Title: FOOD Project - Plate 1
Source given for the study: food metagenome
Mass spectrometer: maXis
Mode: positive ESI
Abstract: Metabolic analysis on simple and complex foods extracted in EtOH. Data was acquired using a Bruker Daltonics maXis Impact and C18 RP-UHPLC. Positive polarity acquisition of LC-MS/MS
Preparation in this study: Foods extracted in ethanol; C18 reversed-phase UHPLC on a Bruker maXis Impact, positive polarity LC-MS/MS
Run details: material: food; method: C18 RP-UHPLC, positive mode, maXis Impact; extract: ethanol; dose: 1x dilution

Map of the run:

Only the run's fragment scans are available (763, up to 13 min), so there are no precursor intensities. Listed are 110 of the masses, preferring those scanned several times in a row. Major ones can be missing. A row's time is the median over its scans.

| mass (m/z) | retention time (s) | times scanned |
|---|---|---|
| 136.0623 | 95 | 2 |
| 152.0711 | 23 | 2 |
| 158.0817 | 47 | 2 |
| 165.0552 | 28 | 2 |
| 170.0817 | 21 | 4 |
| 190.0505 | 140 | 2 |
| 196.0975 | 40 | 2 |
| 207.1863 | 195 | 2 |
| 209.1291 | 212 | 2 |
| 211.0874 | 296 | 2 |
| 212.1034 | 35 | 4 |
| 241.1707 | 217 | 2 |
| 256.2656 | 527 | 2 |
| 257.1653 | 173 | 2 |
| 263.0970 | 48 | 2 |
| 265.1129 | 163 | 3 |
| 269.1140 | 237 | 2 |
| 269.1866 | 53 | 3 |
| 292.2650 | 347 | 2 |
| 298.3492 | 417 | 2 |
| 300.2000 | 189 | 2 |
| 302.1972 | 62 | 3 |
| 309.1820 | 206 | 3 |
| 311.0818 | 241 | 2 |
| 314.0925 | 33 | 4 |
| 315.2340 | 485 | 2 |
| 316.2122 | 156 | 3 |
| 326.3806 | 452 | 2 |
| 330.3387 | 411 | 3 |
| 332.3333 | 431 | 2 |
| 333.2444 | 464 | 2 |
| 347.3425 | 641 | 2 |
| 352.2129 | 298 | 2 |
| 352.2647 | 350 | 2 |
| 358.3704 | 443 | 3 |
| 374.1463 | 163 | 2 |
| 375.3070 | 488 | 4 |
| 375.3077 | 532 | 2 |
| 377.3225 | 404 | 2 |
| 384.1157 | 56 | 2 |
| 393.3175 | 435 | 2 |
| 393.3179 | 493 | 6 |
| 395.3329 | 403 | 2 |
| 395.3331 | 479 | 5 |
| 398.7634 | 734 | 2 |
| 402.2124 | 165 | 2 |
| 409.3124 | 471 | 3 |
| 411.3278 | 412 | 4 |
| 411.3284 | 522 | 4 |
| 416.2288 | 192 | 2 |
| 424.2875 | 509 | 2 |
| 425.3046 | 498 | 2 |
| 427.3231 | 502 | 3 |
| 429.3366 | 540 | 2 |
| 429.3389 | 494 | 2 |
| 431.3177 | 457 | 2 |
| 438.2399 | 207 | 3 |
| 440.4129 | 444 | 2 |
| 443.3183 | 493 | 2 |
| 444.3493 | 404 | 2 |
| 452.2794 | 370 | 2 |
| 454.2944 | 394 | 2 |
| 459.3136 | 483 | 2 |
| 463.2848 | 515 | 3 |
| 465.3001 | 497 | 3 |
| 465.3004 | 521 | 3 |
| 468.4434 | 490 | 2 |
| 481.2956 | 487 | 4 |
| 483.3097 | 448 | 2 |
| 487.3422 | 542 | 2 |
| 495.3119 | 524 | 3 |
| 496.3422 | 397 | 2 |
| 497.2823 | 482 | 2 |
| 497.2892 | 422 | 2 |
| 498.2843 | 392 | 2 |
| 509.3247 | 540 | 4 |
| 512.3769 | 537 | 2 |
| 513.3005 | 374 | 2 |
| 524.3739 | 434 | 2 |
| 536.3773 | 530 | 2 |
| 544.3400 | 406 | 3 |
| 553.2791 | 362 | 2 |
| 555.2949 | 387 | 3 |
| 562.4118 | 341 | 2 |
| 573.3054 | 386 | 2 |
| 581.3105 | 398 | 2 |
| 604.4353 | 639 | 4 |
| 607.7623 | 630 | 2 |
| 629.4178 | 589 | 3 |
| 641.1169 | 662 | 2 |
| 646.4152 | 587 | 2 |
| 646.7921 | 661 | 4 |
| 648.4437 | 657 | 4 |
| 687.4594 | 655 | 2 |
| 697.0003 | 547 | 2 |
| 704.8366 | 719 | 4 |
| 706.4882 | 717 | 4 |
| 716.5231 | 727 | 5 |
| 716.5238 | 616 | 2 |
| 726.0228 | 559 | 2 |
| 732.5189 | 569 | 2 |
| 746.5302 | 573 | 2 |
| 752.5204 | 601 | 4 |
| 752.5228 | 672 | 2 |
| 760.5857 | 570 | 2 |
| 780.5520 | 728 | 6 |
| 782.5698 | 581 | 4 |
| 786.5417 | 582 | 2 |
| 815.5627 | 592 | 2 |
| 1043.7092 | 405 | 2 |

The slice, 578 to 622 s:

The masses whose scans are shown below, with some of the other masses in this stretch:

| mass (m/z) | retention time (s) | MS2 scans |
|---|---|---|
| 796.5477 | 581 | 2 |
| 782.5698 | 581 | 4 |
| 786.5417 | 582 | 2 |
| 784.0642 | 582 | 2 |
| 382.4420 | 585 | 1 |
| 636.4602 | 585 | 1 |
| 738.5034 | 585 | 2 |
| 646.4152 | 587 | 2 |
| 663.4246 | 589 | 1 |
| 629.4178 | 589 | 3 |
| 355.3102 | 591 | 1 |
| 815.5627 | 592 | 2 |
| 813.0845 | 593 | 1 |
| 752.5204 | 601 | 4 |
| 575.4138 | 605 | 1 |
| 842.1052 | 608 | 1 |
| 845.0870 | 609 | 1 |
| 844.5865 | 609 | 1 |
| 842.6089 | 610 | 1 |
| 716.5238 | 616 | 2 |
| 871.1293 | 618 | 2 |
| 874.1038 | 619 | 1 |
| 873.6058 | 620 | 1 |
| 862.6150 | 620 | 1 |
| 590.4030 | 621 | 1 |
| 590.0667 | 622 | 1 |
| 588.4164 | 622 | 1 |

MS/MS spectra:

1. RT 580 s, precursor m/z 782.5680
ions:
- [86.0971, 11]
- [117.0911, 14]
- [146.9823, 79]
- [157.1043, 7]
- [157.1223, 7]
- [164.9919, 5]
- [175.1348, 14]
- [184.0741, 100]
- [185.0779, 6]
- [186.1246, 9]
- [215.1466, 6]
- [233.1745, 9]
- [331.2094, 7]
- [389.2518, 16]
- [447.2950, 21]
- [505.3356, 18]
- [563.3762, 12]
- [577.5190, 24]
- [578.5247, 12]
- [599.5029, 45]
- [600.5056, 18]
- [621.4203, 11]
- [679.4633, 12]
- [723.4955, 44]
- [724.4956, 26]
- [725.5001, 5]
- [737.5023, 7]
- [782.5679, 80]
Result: Ion formula C42H82NNaO8P+; adduct and structure open. Confidence 1.00.
Annotated peaks:
- 86.0971 C5H12N+
- 117.0911 C6H13O2+
- 146.9823 C2H5NaO4P+
- 157.1223 C9H17O2+
- 164.9919 C2H7NaO5P+
- 233.1745 C12H25O4+
- 723.4955 C39H73NaO8P+ (loss of C3H9N)
- 782.5679 C42H82NNaO8P+ precursor

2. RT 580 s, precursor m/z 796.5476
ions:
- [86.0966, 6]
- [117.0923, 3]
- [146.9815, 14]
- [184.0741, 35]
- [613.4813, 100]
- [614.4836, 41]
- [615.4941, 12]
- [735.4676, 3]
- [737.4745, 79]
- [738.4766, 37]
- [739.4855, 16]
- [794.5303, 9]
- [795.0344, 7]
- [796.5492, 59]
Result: A weak lead: PC 34:2;O, C42H80NO9P, [M+Na]+. Confidence 0.61.
Annotated peaks:
- 86.0966 C5H12N+
- 146.9815 C2H5NaO4P+
- 615.4941 C39H68O3P+
- 737.4745 C39H71NaO9P+ (loss of C3H9N)
- 796.5492 C42H80NNaO9P+ precursor

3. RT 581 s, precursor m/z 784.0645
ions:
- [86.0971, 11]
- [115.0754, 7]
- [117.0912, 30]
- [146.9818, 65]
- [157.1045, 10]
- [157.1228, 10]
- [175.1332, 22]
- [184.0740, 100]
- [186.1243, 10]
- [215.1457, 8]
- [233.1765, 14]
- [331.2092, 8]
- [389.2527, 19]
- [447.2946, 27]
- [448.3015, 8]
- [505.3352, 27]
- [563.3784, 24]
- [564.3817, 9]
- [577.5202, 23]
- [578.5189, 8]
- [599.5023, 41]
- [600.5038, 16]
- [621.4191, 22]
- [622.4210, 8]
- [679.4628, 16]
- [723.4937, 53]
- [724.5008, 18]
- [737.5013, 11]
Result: By mass alone: 157.1228 C9H17O2+, 86.0971 C5H12N+. No confident formula. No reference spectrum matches.

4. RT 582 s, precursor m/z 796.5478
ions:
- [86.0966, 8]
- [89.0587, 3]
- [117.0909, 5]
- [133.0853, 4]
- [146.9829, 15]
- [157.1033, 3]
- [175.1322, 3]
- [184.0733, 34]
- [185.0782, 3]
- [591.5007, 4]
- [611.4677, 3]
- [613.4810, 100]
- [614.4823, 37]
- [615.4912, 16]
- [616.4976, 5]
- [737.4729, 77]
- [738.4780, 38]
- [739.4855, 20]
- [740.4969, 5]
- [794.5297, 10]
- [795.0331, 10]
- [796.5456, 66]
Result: A weak lead: PC 34:2;O, C42H80NO9P, [M+Na]+. Confidence 0.60.
Annotated peaks:
- 86.0966 C5H12N+
- 117.0909 C6H13O2+
- 146.9829 C2H5NaO4P+
- 737.4729 C39H71NaO9P+ (loss of C3H9N)
- 796.5456 C42H80NNaO9P+ precursor

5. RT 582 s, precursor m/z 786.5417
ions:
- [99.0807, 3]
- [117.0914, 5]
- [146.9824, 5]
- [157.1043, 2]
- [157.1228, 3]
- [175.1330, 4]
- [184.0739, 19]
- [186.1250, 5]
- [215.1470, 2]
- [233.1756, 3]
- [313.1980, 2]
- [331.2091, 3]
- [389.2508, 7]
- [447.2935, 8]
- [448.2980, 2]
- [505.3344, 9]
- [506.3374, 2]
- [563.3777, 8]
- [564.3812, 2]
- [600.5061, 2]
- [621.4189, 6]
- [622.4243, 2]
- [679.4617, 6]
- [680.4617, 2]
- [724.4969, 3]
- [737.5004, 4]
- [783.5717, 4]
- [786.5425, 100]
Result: By mass alone: 157.1228 C9H17O2+, 117.0914 C6H13O2+, 99.0807 C6H11O+. No confident formula. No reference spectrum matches.

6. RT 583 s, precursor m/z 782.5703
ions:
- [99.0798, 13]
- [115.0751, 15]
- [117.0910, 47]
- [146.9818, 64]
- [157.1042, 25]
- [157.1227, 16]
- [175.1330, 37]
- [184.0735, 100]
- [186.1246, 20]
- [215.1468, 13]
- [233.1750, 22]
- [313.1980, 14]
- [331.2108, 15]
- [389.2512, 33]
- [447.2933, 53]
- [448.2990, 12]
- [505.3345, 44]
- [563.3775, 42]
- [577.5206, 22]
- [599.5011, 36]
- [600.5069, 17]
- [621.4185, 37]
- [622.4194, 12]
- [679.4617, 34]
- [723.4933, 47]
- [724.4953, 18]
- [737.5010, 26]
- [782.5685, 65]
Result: C44H81NO8P+; most likely C44H80NO8P as [M+H]+. No structure assigned. Confidence 0.74. Class: Glycerophospholipids.
Annotated peaks:
- 99.0798 C6H11O+
- 115.0751 C6H11O2+
- 117.0910 C6H13O2+
- 157.1227 C9H17O2+
- 175.1330 C9H19O3+
- 184.0735 C5H15NO4P+
- 233.1750 C12H25O4+
- 447.2933 C26H42NO3P+•
- 505.3345 C29H48NO4P+•
- 563.3775 C32H54NO5P+•
- 577.5206 C37H69O4+
- 621.4185 C35H60NO6P+•
- 679.4617 C38H66NO7P+•
- 782.5685 C44H81NO8P+ precursor

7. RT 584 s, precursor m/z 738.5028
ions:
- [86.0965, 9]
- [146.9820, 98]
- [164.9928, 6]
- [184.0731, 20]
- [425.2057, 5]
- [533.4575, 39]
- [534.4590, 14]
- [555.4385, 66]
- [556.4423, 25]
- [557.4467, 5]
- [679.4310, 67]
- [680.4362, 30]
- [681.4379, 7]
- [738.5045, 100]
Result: Ion formula probably C39H74NNaO8P+.
Annotated peaks:
- 86.0965 C5H12N+
- 146.9820 C2H5NaO4P+
- 164.9928 C2H7NaO5P+
- 425.2057 C20H35NaO6P+
- 679.4310 C36H65NaO8P+ (loss of C3H9N)
- 738.5045 C39H74NNaO8P+ precursor

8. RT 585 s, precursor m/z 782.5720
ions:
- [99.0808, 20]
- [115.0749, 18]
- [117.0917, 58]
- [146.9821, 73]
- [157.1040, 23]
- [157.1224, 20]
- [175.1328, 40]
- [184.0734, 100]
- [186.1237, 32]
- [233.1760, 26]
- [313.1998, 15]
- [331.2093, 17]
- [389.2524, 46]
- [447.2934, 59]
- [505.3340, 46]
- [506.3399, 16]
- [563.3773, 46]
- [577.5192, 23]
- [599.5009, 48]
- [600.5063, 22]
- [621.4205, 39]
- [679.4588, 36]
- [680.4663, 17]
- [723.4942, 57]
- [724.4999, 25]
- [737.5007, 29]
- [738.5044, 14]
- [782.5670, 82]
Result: Likely the lipid PC 36:4 (C44H80NO8P, [M+H]+). Confidence 0.74.
Annotated peaks:
- 99.0808 C6H11O+
- 115.0749 C6H11O2+
- 117.0917 C6H13O2+
- 157.1224 C9H17O2+
- 175.1328 C9H19O3+
- 184.0734 C5H15NO4P+
- 233.1760 C12H25O4+
- 447.2934 C26H42NO3P+•
- 505.3340 C29H48NO4P+•
- 563.3773 C32H54NO5P+•
- 577.5192 C37H69O4+
- 679.4588 C38H66NO7P+•
- 680.4663 C38H67NO7P+
- 782.5670 C44H81NO8P+ precursor

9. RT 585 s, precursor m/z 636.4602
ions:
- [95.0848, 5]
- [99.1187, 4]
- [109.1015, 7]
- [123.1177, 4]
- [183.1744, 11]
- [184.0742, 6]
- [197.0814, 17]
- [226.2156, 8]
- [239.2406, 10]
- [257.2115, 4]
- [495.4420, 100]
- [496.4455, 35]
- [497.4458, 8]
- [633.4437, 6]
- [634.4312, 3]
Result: Ion formula C33H67NO8P+; adduct and structure open. Confidence 1.00. Class: Glycerophospholipids.
Annotated peaks:
- 95.0848 C7H11+
- 109.1015 C8H13+
- 183.1744 C12H23O+
- 184.0742 C5H15NO4P+
- 197.0814 C10H13O4+
- 257.2115 C15H29O3+
- 495.4420 C31H59O4+

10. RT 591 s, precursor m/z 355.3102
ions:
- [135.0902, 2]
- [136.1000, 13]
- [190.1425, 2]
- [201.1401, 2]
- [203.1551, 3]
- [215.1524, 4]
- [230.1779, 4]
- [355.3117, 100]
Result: Ranked ion formulas (unconfirmed): C24H39N2+ 0.12. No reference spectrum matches.

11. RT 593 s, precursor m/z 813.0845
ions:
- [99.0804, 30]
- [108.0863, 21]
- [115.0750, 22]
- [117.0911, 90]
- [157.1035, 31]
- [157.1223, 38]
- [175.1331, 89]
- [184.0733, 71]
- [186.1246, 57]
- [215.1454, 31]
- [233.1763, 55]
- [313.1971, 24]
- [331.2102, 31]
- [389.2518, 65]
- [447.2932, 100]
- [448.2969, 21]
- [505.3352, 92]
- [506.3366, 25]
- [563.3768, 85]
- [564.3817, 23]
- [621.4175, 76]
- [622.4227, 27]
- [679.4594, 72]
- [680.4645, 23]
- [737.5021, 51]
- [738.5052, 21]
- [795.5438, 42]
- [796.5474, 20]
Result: No confident formula. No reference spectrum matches.

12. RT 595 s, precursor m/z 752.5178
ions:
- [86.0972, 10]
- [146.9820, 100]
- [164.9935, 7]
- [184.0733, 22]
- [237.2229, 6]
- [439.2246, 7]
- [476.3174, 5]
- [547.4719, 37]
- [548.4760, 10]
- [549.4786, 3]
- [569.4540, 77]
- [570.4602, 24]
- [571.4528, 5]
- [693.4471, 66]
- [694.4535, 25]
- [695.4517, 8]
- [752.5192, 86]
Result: C40H76NNaO8P+; most likely C40H76NO8P as [M+Na]+. No structure assigned. Confidence 0.82. Class: Glycerophospholipids.
Annotated peaks:
- 86.0972 C5H12N+
- 146.9820 C2H5NaO4P+
- 164.9935 C2H7NaO5P+
- 237.2229 C16H29O+
- 439.2246 C21H37NaO6P+
- 476.3174 C24H47NO6P+
- 693.4471 C37H67NaO8P+ (loss of C3H9N)
- 752.5192 C40H76NNaO8P+ precursor

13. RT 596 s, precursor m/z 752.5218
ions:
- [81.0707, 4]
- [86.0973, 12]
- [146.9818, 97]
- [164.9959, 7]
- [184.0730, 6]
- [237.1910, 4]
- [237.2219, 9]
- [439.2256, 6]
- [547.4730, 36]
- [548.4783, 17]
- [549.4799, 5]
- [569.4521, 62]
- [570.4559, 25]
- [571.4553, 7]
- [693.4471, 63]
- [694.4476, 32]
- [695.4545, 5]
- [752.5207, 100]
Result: C40H76NNaO8P+; most likely C40H76NO8P as [M+Na]+. No structure assigned. Confidence 0.82.
Annotated peaks:
- 86.0973 C5H12N+
- 146.9818 C2H5NaO4P+
- 237.2219 C16H29O+
- 439.2256 C21H37NaO6P+
- 693.4471 C37H67NaO8P+ (loss of C3H9N)
- 694.4476 C36H66NNaO8P+ (loss of C4H10)
- 752.5207 C40H76NNaO8P+ precursor

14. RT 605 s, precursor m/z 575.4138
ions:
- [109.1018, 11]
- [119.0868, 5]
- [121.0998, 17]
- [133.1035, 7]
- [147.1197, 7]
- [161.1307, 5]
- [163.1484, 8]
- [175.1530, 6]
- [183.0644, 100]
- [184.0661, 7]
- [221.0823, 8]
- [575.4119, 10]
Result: By mass alone: 163.1484 C12H19+, 109.1018 C8H13+. No confident formula. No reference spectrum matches.

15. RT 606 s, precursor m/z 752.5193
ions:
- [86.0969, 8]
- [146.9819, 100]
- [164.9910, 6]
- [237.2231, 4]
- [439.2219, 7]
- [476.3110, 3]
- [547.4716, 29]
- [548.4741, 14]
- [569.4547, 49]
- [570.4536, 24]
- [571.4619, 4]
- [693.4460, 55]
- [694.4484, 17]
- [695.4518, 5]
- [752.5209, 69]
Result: C40H76NNaO8P+; most likely C40H76NO8P as [M+Na]+. No structure assigned. Confidence 0.82.
Annotated peaks:
- 86.0969 C5H12N+
- 146.9819 C2H5NaO4P+
- 237.2231 C16H29O+
- 439.2219 C21H37NaO6P+
- 693.4460 C37H67NaO8P+ (loss of C3H9N)
- 752.5209 C40H76NNaO8P+ precursor

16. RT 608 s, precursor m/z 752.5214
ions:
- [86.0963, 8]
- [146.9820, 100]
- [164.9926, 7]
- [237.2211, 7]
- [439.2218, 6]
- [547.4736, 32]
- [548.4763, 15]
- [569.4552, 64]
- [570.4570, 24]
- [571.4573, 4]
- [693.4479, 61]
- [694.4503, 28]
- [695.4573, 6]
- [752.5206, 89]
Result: C40H76NNaO8P+; most likely C40H76NO8P as [M+Na]+. No structure assigned. Confidence 0.82. Class: Glycerophospholipids.
Annotated peaks:
- 86.0963 C5H12N+
- 146.9820 C2H5NaO4P+
- 164.9926 C2H7NaO5P+
- 237.2211 C16H29O+
- 439.2218 C21H37NaO6P+
- 693.4479 C37H67NaO8P+ (loss of C3H9N)
- 752.5206 C40H76NNaO8P+ precursor

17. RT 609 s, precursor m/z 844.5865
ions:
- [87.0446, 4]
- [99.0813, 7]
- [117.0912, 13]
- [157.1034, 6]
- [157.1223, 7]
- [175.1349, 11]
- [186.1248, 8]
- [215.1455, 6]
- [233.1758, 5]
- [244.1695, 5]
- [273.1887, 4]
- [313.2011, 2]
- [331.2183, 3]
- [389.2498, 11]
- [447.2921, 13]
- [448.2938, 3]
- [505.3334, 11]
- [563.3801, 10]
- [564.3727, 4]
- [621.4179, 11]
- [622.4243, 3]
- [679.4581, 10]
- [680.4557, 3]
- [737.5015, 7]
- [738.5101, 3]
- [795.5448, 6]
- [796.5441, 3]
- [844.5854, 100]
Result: By mass alone: 99.0813 C6H11O+, 87.0446 C4H7O2+. No confident formula. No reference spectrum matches.

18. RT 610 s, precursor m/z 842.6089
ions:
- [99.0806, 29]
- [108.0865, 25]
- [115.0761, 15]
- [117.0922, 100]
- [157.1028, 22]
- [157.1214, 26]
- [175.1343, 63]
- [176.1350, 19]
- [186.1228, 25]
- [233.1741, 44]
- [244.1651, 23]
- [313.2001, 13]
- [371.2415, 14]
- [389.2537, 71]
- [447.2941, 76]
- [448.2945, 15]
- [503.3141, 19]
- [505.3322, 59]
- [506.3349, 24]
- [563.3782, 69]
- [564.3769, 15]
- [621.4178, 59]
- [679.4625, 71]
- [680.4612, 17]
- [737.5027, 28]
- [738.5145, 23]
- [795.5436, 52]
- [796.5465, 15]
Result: By mass alone: 115.0761 C6H11O2+. No confident formula. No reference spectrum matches.

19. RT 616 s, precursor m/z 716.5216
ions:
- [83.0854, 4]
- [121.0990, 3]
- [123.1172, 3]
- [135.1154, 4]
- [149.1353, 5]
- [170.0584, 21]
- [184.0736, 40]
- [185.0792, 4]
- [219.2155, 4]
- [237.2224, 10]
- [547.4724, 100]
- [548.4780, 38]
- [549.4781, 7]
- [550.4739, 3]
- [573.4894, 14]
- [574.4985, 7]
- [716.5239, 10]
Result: C39H75NO8P+; most likely C39H74NO8P as [M+H]+. No structure assigned. Confidence 0.95. Class: Glycerophospholipids.
Annotated peaks:
- 170.0584 C4H13NO4P+
- 184.0736 C5H15NO4P+
- 237.2224 C16H29O+
- 547.4724 C35H63O4+
- 573.4894 C37H65O4+
- 574.4985 C33H69NO4P+
- 716.5239 C39H75NO8P+ precursor

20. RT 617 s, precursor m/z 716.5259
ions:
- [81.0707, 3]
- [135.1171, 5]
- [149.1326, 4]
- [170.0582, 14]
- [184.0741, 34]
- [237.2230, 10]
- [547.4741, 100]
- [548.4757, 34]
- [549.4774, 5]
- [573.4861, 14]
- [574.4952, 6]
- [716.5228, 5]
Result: C39H75NO8P+; most likely C39H74NO8P as [M+H]+. No structure assigned. Confidence 0.96. Class: Glycerophospholipids.
Annotated peaks:
- 135.1171 C10H15+
- 149.1326 C11H17+
- 170.0582 C4H13NO4P+
- 184.0741 C5H15NO4P+
- 237.2230 C16H29O+
- 547.4741 C35H63O4+
- 574.4952 C33H69NO4P+
- 716.5228 C39H75NO8P+ precursor

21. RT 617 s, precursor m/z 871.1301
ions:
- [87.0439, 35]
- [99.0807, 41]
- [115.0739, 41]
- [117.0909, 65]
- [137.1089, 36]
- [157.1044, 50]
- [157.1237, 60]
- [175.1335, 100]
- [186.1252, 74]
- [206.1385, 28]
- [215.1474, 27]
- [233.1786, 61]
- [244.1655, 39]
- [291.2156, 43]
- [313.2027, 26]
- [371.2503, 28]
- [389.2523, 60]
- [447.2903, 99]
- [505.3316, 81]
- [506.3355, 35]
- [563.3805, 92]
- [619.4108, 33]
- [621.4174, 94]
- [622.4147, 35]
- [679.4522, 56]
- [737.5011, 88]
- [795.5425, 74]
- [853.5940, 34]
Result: By mass alone: 99.0807 C6H11O+, 87.0439 C4H7O2+. No confident formula. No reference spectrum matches.

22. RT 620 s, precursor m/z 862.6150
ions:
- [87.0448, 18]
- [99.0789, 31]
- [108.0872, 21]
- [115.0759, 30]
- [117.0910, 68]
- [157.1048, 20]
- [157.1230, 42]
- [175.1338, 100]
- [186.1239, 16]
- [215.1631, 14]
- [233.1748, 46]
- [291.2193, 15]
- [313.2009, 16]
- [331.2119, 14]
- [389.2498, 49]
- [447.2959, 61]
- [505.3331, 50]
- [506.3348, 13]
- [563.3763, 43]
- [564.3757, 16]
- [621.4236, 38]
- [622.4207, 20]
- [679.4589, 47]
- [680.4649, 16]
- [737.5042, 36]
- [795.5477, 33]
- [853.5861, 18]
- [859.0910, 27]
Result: By mass alone: 157.1230 C9H17O2+, 115.0759 C6H11O2+, 87.0448 C4H7O2+. No confident formula. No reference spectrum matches.

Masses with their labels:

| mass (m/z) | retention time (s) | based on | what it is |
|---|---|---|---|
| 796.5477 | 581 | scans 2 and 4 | tentatively PC 34:2;O, C42H80NO9P [M+Na]+ |
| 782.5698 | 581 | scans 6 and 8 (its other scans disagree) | likely PC 36:4, C44H80NO8P [M+H]+ |
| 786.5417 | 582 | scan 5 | not assigned |
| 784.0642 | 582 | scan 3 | not assigned |
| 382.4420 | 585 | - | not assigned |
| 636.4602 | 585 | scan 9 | C33H67NO8P+ |
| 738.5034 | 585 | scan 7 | tentatively C39H74NNaO8P+ |
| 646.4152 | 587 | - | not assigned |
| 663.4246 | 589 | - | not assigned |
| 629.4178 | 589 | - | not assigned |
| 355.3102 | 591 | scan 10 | not assigned |
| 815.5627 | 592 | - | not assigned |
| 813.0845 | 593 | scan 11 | not assigned |
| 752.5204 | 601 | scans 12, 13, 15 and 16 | probably C40H76NO8P [M+Na]+ |
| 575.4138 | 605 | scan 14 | not assigned |
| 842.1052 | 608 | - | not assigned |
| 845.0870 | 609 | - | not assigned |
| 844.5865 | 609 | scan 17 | not assigned |
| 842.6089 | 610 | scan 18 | not assigned |
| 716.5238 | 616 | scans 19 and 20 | probably C39H74NO8P [M+H]+ |
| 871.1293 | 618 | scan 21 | not assigned |
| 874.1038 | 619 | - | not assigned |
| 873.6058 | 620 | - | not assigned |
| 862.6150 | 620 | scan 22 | not assigned |
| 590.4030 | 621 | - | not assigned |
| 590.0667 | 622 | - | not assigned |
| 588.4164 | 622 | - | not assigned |